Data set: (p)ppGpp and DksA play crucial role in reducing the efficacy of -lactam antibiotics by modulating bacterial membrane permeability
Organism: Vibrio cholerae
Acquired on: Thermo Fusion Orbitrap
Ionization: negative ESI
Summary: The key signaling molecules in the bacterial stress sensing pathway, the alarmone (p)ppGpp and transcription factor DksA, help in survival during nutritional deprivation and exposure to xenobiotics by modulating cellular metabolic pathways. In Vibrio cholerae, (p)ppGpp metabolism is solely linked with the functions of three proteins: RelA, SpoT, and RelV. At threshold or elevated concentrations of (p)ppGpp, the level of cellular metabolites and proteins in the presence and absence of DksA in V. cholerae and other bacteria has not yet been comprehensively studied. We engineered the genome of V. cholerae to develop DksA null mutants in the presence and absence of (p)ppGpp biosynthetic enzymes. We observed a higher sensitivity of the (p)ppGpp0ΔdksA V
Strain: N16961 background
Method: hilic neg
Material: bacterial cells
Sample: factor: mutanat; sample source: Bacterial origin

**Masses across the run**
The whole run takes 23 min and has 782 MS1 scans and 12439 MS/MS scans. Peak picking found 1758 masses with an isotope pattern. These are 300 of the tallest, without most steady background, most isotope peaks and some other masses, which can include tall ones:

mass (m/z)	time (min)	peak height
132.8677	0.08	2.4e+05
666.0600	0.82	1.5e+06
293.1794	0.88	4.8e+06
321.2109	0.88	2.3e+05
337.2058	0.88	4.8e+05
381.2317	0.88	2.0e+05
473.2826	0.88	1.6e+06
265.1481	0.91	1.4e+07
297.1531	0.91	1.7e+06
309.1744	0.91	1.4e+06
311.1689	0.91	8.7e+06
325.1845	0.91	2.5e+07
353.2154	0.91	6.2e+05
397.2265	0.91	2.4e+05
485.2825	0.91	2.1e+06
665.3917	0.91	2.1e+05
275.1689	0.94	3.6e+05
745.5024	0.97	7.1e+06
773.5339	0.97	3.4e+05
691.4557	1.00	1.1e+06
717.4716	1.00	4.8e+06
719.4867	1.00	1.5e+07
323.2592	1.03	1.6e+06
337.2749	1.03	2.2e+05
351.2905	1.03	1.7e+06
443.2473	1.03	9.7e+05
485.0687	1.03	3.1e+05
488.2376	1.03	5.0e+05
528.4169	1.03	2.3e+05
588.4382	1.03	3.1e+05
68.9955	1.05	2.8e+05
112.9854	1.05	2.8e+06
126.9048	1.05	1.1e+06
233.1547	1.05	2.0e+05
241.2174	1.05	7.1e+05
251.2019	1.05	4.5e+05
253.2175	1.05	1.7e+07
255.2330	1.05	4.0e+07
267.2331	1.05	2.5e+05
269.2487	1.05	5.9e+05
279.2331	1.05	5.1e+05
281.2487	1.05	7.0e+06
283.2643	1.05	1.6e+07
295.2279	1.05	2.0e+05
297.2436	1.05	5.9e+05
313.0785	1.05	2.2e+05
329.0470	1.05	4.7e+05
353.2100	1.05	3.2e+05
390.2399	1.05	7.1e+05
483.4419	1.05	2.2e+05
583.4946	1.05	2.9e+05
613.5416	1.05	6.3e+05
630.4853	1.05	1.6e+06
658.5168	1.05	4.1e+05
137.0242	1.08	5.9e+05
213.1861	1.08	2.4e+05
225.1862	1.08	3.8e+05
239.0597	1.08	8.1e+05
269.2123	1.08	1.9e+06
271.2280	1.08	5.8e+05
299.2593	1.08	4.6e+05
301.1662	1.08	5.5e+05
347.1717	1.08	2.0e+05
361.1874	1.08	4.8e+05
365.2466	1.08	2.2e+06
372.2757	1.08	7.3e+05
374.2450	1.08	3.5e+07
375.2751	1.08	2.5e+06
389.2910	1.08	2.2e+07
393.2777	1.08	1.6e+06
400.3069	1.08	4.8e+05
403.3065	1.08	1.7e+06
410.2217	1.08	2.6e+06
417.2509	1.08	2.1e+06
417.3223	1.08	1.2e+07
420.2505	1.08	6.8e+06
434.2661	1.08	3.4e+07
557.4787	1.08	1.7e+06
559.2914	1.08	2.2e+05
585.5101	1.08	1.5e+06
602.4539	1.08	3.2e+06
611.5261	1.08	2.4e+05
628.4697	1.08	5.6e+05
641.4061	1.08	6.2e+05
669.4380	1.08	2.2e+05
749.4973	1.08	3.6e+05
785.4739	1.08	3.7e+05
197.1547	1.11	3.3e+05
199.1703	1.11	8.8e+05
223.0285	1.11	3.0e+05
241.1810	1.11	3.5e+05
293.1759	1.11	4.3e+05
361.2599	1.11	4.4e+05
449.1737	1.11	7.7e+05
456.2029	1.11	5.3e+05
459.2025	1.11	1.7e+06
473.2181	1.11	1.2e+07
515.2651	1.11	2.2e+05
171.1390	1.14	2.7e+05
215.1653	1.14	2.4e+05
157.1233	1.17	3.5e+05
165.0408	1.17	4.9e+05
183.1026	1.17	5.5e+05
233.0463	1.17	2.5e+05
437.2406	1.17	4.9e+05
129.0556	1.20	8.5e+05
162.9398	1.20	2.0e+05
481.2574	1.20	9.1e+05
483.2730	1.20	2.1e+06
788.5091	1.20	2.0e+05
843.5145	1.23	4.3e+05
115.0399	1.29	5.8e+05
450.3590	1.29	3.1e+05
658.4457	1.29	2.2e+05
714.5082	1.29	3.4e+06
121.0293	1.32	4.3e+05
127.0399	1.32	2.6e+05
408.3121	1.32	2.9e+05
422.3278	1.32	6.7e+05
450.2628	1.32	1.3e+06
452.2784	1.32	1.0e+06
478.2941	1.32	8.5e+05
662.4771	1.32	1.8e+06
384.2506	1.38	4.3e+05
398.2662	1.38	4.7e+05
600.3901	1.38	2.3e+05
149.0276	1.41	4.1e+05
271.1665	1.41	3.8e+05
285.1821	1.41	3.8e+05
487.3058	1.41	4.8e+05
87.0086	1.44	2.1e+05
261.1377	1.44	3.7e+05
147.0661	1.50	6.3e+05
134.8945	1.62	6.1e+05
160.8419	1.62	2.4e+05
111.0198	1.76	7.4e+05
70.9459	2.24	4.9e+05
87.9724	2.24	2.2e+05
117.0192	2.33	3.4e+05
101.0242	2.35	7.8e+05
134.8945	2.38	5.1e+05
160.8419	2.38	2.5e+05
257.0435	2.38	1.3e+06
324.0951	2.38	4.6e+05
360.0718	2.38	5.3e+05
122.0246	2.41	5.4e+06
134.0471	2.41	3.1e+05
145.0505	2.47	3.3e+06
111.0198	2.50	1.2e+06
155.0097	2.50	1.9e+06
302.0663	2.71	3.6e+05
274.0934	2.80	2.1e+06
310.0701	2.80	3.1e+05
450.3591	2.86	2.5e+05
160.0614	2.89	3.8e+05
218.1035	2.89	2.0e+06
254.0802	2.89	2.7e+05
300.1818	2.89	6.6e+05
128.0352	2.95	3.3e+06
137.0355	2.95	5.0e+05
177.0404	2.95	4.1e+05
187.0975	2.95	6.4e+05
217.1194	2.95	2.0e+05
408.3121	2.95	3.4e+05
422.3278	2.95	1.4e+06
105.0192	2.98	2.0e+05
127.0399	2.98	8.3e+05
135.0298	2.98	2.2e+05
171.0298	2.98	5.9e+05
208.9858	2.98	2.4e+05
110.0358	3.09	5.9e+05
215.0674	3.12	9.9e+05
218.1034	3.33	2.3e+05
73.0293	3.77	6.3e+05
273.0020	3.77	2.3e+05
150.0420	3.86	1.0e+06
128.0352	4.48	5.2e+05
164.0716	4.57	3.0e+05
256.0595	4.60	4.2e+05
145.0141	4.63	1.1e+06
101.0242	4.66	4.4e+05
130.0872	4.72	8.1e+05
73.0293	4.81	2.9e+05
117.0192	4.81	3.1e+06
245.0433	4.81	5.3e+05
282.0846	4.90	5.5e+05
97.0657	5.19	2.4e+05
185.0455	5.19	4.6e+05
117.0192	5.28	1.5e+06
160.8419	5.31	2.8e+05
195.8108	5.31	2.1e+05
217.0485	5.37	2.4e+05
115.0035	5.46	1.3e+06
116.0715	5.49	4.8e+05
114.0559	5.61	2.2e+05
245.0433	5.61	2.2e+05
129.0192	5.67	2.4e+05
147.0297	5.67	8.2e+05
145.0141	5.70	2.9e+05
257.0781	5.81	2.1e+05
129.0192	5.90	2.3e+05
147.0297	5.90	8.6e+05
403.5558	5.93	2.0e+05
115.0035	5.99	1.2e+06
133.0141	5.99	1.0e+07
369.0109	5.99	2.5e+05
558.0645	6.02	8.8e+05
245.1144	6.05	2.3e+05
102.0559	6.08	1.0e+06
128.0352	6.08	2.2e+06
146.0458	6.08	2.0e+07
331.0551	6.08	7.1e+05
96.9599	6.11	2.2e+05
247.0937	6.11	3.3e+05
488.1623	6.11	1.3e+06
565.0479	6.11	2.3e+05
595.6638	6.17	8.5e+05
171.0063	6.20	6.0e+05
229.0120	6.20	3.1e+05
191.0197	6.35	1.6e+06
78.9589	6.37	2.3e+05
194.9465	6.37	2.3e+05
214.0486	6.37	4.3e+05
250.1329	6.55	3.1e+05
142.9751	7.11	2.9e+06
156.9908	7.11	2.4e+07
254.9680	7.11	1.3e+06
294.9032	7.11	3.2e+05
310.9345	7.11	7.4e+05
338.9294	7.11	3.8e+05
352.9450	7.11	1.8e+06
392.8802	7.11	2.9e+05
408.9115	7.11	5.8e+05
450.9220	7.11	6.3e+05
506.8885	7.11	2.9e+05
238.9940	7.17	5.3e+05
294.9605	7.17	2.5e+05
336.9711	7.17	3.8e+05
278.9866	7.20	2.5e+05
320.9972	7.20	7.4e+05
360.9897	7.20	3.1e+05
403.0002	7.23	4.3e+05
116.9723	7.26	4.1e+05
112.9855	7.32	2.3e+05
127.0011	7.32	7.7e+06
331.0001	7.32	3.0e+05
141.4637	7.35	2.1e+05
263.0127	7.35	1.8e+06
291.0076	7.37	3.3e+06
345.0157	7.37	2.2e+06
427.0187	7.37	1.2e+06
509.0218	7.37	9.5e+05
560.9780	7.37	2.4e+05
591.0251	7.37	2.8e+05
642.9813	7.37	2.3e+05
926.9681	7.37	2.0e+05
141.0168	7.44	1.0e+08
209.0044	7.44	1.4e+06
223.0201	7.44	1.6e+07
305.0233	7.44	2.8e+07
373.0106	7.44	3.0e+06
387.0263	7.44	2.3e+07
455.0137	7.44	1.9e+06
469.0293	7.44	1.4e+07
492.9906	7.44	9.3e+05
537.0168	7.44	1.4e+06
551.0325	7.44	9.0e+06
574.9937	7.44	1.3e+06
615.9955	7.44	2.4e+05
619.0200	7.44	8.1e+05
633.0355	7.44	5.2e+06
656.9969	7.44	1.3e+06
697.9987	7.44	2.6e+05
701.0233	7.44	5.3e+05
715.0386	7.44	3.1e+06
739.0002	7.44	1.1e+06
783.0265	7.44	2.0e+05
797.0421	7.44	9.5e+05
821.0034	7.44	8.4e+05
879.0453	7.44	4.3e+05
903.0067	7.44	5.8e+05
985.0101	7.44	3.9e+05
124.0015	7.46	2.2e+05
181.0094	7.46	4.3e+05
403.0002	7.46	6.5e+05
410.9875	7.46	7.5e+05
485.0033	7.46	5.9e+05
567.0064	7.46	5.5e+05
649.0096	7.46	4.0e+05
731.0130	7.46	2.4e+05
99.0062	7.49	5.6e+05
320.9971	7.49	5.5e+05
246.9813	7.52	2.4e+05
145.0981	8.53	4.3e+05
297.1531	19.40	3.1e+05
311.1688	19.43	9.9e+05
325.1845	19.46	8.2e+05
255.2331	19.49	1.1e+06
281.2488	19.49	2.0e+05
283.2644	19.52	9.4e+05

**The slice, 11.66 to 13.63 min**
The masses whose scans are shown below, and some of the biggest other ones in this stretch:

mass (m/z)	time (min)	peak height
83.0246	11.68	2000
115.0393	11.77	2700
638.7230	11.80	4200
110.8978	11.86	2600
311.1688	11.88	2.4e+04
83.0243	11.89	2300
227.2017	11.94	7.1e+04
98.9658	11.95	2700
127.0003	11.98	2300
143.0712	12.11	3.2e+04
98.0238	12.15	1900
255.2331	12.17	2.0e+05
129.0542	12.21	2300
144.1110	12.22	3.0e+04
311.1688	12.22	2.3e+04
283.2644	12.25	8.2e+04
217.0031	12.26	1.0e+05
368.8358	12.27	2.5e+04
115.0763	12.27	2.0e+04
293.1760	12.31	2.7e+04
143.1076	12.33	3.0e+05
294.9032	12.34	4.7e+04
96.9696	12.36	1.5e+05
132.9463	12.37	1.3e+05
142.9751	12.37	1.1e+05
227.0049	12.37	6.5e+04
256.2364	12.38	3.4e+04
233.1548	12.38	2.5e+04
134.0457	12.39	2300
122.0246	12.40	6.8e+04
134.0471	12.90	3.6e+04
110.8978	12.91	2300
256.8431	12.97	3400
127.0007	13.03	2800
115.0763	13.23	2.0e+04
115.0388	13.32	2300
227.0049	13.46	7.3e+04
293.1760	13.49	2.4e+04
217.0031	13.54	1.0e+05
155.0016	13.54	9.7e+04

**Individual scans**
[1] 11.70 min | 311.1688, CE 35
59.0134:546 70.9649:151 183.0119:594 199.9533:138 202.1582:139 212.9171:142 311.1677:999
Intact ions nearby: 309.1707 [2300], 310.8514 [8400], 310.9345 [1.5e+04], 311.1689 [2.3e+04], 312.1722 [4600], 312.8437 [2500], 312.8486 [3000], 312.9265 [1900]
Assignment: Ion formula probably C17H27O3S-. This scan alone may not settle the call. The spectrum may be mixed.
Ranked candidates for C17H28O3S [M-H]-:
- 0.06 4-undecan-3-ylbenzenesulfonic acid, CCCCCCCCC(CC)c1ccc(S(=O)(=O)O)cc1
- 0.04 4-undecylbenzenesulfonic acid, CCCCCCCCCCCc1ccc(S(=O)(=O)O)cc1
- 0.03 C11-LAS, CCCCCCC(CCCC)c1ccc(S(=O)(=O)O)cc1
- 0.87 other
Peak assignments:
- 311.1677 C17H27O3S- (precursor)
- 183.0119 C8H7O3S-
- 59.0134 C2H3O2-

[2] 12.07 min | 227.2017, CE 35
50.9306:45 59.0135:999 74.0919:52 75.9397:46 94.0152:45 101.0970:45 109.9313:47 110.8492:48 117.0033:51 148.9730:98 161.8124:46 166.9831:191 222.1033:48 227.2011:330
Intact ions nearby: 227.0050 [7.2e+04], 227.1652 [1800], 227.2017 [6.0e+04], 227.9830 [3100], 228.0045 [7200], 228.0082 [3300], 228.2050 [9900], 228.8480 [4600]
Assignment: C14H27O2-; most likely C14H28O2 as [M-H]-. No structure assigned. This scan alone may not settle the call. The spectrum may be mixed.
Ranked candidates for C14H28O2 [M-H]-:
- 0.12 Dodecyl acetate, CCCCCCCCCCCCOC(C)=O
- 0.88 other
Peak assignments:
- 227.2011 C14H27O2- (precursor)
- 101.0970 C6H13O-
- 59.0135 C2H3O2-

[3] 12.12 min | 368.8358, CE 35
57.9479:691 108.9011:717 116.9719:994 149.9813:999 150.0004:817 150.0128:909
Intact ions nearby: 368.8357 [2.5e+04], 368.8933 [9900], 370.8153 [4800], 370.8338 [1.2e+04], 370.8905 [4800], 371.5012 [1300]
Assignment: Likely inorganic or metal-containing ion.

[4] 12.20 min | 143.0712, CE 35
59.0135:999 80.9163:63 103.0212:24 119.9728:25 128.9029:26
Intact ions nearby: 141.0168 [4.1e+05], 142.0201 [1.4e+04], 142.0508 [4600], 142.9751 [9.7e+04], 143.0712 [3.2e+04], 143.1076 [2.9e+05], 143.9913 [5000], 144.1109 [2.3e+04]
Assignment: Ion formula probably C7H11O3-. The spectrum may be mixed.
Peak assignments:
- 59.0135 C2H3O2- loss of C5H8O

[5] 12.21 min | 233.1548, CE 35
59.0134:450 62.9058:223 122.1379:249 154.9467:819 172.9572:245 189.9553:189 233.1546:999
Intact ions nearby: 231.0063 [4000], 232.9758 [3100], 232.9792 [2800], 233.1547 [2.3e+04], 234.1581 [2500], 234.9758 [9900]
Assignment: Ion formula probably C15H21O2-. This scan alone may not settle the call. Much of the strong signal is not assigned to this ion.

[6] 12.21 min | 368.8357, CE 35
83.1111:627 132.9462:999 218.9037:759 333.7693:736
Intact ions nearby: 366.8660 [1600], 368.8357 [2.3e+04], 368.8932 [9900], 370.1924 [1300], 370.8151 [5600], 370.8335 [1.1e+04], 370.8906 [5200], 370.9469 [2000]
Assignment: Likely inorganic or metal-containing ion.

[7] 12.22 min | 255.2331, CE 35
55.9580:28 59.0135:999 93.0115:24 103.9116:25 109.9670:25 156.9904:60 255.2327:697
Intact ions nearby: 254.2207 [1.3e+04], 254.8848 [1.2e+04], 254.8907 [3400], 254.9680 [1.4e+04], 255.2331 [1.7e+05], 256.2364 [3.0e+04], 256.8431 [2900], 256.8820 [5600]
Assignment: C16H31O2-; most likely C16H32O2 as [M-H]-. No structure assigned.
Ranked candidates for C16H32O2 [M-H]-:
- 0.13 Tetradecyl acetate, CCCCCCCCCCCCCCOC(C)=O
- 0.04 tetradecan-2-yl acetate, CCCCCCCCCCCCC(C)OC(C)=O
- 0.03 tetradecan-7-yl acetate, CCCCCCCC(CCCCCC)OC(C)=O
- 0.80 other
Peak assignments:
- 255.2327 C16H31O2- (precursor)
- 59.0135 C2H3O2-

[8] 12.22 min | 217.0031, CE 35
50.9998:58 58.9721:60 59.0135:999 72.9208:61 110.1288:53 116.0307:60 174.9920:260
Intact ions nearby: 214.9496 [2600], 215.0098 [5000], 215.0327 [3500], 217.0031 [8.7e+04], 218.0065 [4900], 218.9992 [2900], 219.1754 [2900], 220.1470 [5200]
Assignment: Losses from the precursor: C2H2O to 174.9920.

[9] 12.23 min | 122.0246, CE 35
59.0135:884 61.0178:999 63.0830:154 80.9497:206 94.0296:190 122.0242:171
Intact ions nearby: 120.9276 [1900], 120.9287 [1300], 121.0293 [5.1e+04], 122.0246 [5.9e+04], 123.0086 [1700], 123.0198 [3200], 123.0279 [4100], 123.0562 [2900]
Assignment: Ion formula probably C6H4NO2-.

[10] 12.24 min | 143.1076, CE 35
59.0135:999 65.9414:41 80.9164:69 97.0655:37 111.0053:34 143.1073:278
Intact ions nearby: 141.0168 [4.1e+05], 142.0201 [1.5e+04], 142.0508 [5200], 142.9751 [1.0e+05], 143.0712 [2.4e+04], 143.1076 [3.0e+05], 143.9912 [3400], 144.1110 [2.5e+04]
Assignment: C8H15O2-; most likely C8H16O2 as [M-H]-. No structure assigned.
Ranked candidates for C8H16O2 [M-H]-:
- 0.37 Hexyl acetate, CCCCCCOC(C)=O
- 0.12 ethyl hexanoate, CCCCCC(=O)OCC
- 0.04 Isobutyl butyrate, CCCC(=O)OCC(C)C
- 0.04 Ethyl 2-ethylbutanoate, CCOC(=O)C(CC)CC
- 0.03 2-Ethylbutyl acetate, CCC(CC)COC(C)=O
- 0.40 other
Peak assignments:
- 143.1073 C8H15O2- (precursor)
- 59.0135 C2H3O2- loss of C6H12

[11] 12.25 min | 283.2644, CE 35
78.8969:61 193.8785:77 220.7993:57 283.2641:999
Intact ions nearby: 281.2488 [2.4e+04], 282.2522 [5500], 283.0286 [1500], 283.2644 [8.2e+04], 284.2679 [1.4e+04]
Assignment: Ion formula probably C18H35O2-.

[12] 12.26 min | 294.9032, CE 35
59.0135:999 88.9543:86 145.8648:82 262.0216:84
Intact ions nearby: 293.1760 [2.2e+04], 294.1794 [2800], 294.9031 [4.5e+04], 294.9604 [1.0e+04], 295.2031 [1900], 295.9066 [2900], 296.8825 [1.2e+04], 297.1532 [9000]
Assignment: Probably not a sample metabolite as such: salt cluster ion, C4H6O8ClK2-. This scan alone may not settle the call.

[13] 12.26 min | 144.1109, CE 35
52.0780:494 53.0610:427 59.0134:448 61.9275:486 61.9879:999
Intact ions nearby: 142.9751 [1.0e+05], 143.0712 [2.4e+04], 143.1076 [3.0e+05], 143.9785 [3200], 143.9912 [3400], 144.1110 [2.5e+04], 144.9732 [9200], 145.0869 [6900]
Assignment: Ion formula probably C8H15O2-. What was isolated is the M+1 isotope of that ion.

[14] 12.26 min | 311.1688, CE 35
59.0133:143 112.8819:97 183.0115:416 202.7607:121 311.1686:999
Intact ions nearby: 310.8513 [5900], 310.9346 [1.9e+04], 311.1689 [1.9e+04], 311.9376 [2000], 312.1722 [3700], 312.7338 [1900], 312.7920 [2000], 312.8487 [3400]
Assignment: C17H27O3S-; most likely C17H28O3S as [M-H]-. No structure assigned. The spectrum may be mixed.
Ranked candidates for C17H28O3S [M-H]-:
- 0.09 4-undecan-3-ylbenzenesulfonic acid, CCCCCCCCC(CC)c1ccc(S(=O)(=O)O)cc1
- 0.06 4-undecylbenzenesulfonic acid, CCCCCCCCCCCc1ccc(S(=O)(=O)O)cc1
- 0.04 C11-LAS, CCCCCCC(CCCC)c1ccc(S(=O)(=O)O)cc1
- 0.81 other
Peak assignments:
- 311.1686 C17H27O3S- (precursor)
- 183.0115 C8H7O3S-
- 59.0133 C2H3O2-

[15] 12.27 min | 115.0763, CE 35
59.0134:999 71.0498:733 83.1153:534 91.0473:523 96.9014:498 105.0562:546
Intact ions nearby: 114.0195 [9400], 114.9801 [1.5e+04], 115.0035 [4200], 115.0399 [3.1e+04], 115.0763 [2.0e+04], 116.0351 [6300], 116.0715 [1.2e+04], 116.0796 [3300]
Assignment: Ion formula probably C6H11O2-. Much of the strong signal is not assigned to this ion. The spectrum may be mixed.

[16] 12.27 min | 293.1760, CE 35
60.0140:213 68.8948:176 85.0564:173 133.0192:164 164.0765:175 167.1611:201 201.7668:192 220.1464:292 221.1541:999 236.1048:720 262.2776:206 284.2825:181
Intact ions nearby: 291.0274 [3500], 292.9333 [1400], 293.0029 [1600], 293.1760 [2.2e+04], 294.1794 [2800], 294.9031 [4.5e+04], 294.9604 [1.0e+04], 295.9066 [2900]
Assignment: Ion formula C17H25O4-; adduct and structure open.
Peak assignments:
- 236.1048 C13H16O4-•
- 221.1541 C14H21O2- loss of C3H4O2
- 220.1464 C14H20O2-•

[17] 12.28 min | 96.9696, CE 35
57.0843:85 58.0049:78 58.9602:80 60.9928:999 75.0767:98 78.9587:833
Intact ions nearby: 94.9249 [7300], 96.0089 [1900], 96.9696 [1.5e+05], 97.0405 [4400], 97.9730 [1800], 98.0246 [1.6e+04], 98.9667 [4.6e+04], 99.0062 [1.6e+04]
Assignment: CH2ClO3-; most likely CH3ClO3 as [M-H]-. No structure assigned. This scan alone may not settle the call.
Ranked candidates:
- 0.19 chloromethanetriol, OC(O)(O)Cl as [M-H]-
- 0.04 Carbonic acid, O=C(O)O as [M+Cl]-
- 0.77 other
Peak assignments:
- 78.9587 CClO2- loss of H2O
- 60.9928 CHO3- loss of HCl

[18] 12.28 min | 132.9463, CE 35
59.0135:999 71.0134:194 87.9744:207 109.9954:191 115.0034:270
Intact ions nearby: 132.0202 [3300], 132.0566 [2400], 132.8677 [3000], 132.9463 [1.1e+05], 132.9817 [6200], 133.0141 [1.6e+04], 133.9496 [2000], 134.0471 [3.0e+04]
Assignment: No confident match or formula.

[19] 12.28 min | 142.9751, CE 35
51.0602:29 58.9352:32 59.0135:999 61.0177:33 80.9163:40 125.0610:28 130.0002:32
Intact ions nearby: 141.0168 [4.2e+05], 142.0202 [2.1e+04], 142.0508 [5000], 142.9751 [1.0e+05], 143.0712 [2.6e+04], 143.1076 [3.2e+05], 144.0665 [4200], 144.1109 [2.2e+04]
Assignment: Ion formula probably C2H4ClO5-. Another ion of the same compound would help confirm this. The spectrum may be mixed.

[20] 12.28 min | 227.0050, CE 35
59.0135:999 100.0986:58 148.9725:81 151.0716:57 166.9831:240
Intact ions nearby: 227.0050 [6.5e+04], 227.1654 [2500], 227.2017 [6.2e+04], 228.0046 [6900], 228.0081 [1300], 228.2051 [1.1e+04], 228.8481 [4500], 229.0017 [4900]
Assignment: Losses from the precursor: C2H4O2 to 166.9831. Ranked ion formulas (unconfirmed): C8H8N2O2PS-, score 0.11.

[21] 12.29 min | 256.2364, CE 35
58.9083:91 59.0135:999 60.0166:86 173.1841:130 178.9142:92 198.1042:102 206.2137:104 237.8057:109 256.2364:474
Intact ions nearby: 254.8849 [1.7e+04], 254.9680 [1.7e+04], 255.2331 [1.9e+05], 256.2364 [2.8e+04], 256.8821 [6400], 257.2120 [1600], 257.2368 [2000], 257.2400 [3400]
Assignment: C16H31O2-; most likely C16H32O2 as [M-H]-. No structure assigned. What was isolated is the M+1 isotope of that ion.

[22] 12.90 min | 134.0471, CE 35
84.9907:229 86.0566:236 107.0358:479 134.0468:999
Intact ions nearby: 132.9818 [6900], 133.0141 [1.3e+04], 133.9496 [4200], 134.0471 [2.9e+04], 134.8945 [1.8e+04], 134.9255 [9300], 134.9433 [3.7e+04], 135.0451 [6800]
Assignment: Ion formula C5H4N5-; adduct and structure open.
Peak assignments:
- 134.0468 C5H4N5- (precursor)
- 107.0358 C4H3N4- loss of HCN

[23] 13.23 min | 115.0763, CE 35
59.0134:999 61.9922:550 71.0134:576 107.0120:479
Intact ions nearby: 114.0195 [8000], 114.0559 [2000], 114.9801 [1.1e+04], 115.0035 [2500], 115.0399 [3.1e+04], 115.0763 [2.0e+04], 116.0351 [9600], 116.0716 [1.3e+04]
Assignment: Ion formula C6H11O2-; adduct and structure open.
Peak assignments:
- 71.0134 C3H3O2- loss of C3H8
- 59.0134 C2H3O2- loss of C4H8

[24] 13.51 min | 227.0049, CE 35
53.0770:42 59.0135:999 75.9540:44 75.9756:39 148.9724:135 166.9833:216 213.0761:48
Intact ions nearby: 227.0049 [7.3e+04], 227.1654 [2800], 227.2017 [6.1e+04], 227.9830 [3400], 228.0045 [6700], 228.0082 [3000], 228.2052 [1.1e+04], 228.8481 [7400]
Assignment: Losses from the precursor: C2H4O2 to 166.9833. Ranked ion formulas (unconfirmed): C8H8N2O2PS-, score 0.23.

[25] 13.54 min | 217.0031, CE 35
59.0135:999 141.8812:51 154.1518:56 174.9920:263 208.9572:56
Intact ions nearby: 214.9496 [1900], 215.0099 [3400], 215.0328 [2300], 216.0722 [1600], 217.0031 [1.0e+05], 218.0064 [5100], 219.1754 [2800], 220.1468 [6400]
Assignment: Losses from the precursor: C2H2O to 174.9920.

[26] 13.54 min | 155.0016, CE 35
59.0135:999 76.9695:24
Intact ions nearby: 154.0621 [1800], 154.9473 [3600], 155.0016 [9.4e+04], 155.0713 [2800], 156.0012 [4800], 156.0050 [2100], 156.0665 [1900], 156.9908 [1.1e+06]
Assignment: Ion formula probably C3H7O5S-. The call may need more than this one scan.
Ranked candidates for C3H8O5S [M-H]-:
- 0.45 LLQ, O=S(=O)(O)CC(O)CO
- 0.03 2,2-dihydroxypropane-1-sulfonic acid, CC(O)(O)CS(=O)(=O)O
- 0.52 other
Peak assignments:
- 59.0135 C2H3O2- loss of CH4O3S

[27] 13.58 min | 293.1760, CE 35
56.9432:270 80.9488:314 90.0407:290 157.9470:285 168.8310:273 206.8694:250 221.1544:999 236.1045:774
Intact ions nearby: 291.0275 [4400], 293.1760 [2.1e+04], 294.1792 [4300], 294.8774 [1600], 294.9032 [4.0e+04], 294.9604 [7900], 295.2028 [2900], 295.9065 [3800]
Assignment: Ion formula probably C17H25O4-.
Peak assignments:
- 236.1045 C13H16O4-•
- 221.1544 C14H21O2- loss of C3H4O2

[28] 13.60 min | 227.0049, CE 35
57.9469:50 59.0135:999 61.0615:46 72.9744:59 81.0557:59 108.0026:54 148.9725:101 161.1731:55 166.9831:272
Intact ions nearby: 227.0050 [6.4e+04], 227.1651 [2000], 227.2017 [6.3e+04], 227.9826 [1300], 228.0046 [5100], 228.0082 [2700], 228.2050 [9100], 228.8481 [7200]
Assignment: Ranked ion formulas (unconfirmed): C6H11O5S2-, score 0.13. The spectrum may be mixed.

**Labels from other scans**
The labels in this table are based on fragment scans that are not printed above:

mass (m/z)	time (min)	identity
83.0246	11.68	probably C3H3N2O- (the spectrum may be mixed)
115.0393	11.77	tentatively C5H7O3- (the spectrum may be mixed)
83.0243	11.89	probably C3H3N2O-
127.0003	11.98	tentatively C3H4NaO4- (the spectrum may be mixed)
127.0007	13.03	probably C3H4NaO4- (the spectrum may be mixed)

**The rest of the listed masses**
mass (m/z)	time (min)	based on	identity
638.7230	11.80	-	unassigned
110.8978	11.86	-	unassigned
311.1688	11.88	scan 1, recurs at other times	tentatively C17H27O3S- (the spectrum may be mixed) (perhaps background, or a peak's tail)
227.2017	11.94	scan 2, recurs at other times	probably C14H28O2 [M-H]- (the spectrum may be mixed) (perhaps background, or a peak's tail)
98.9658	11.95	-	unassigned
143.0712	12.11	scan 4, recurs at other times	tentatively C7H11O3- (the spectrum may be mixed) (perhaps background, or a peak's tail)
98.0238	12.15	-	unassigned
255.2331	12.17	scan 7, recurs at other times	probably C16H32O2 [M-H]- (perhaps background, or a peak's tail)
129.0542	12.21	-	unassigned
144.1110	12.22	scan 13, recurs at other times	perhaps an isotope peak of C8H15O2- (perhaps background, or a peak's tail)
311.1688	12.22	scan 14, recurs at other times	probably C17H28O3S [M-H]- (the spectrum may be mixed) (perhaps background, or a peak's tail)
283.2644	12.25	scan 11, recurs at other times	tentatively C18H35O2- (perhaps background, or a peak's tail)
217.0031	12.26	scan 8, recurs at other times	unassigned (perhaps background, or a peak's tail)
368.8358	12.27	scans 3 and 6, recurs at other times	probably an inorganic or metal-containing ion (perhaps background, or a peak's tail)
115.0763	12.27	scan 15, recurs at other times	tentatively C6H11O2- (the spectrum may be mixed) (perhaps background, or a peak's tail)
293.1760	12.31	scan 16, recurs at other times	C17H25O4- (perhaps background, or a peak's tail)
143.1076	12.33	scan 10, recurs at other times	probably C8H16O2 [M-H]- (perhaps background, or a peak's tail)
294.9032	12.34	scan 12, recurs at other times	probably a salt cluster ion (perhaps background, or a peak's tail)
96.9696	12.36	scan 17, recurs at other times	probably CH3ClO3 [M-H]- (perhaps background, or a peak's tail)
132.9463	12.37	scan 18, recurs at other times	unassigned (perhaps background, or a peak's tail)
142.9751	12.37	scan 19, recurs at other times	tentatively C2H4ClO5- (the spectrum may be mixed) (perhaps background, or a peak's tail)
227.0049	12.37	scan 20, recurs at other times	unassigned (perhaps background, or a peak's tail)
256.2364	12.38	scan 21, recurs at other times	perhaps an isotope peak of C16H31O2- (perhaps background, or a peak's tail)
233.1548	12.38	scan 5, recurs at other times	tentatively C15H21O2- (the spectrum may be mixed) (perhaps background, or a peak's tail)
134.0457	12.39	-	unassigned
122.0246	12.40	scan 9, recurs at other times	tentatively C6H4NO2- (perhaps background, or a peak's tail)
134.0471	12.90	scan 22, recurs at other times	C5H4N5- (perhaps background, or a peak's tail)
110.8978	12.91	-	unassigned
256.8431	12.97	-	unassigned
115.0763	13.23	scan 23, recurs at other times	C6H11O2- (perhaps background, or a peak's tail)
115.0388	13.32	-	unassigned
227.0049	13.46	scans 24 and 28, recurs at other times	unassigned (perhaps background, or a peak's tail)
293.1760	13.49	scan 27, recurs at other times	tentatively C17H25O4- (perhaps background, or a peak's tail)
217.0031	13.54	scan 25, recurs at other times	unassigned (perhaps background, or a peak's tail)
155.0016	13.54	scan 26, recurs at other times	tentatively C3H7O5S- (perhaps background, or a peak's tail)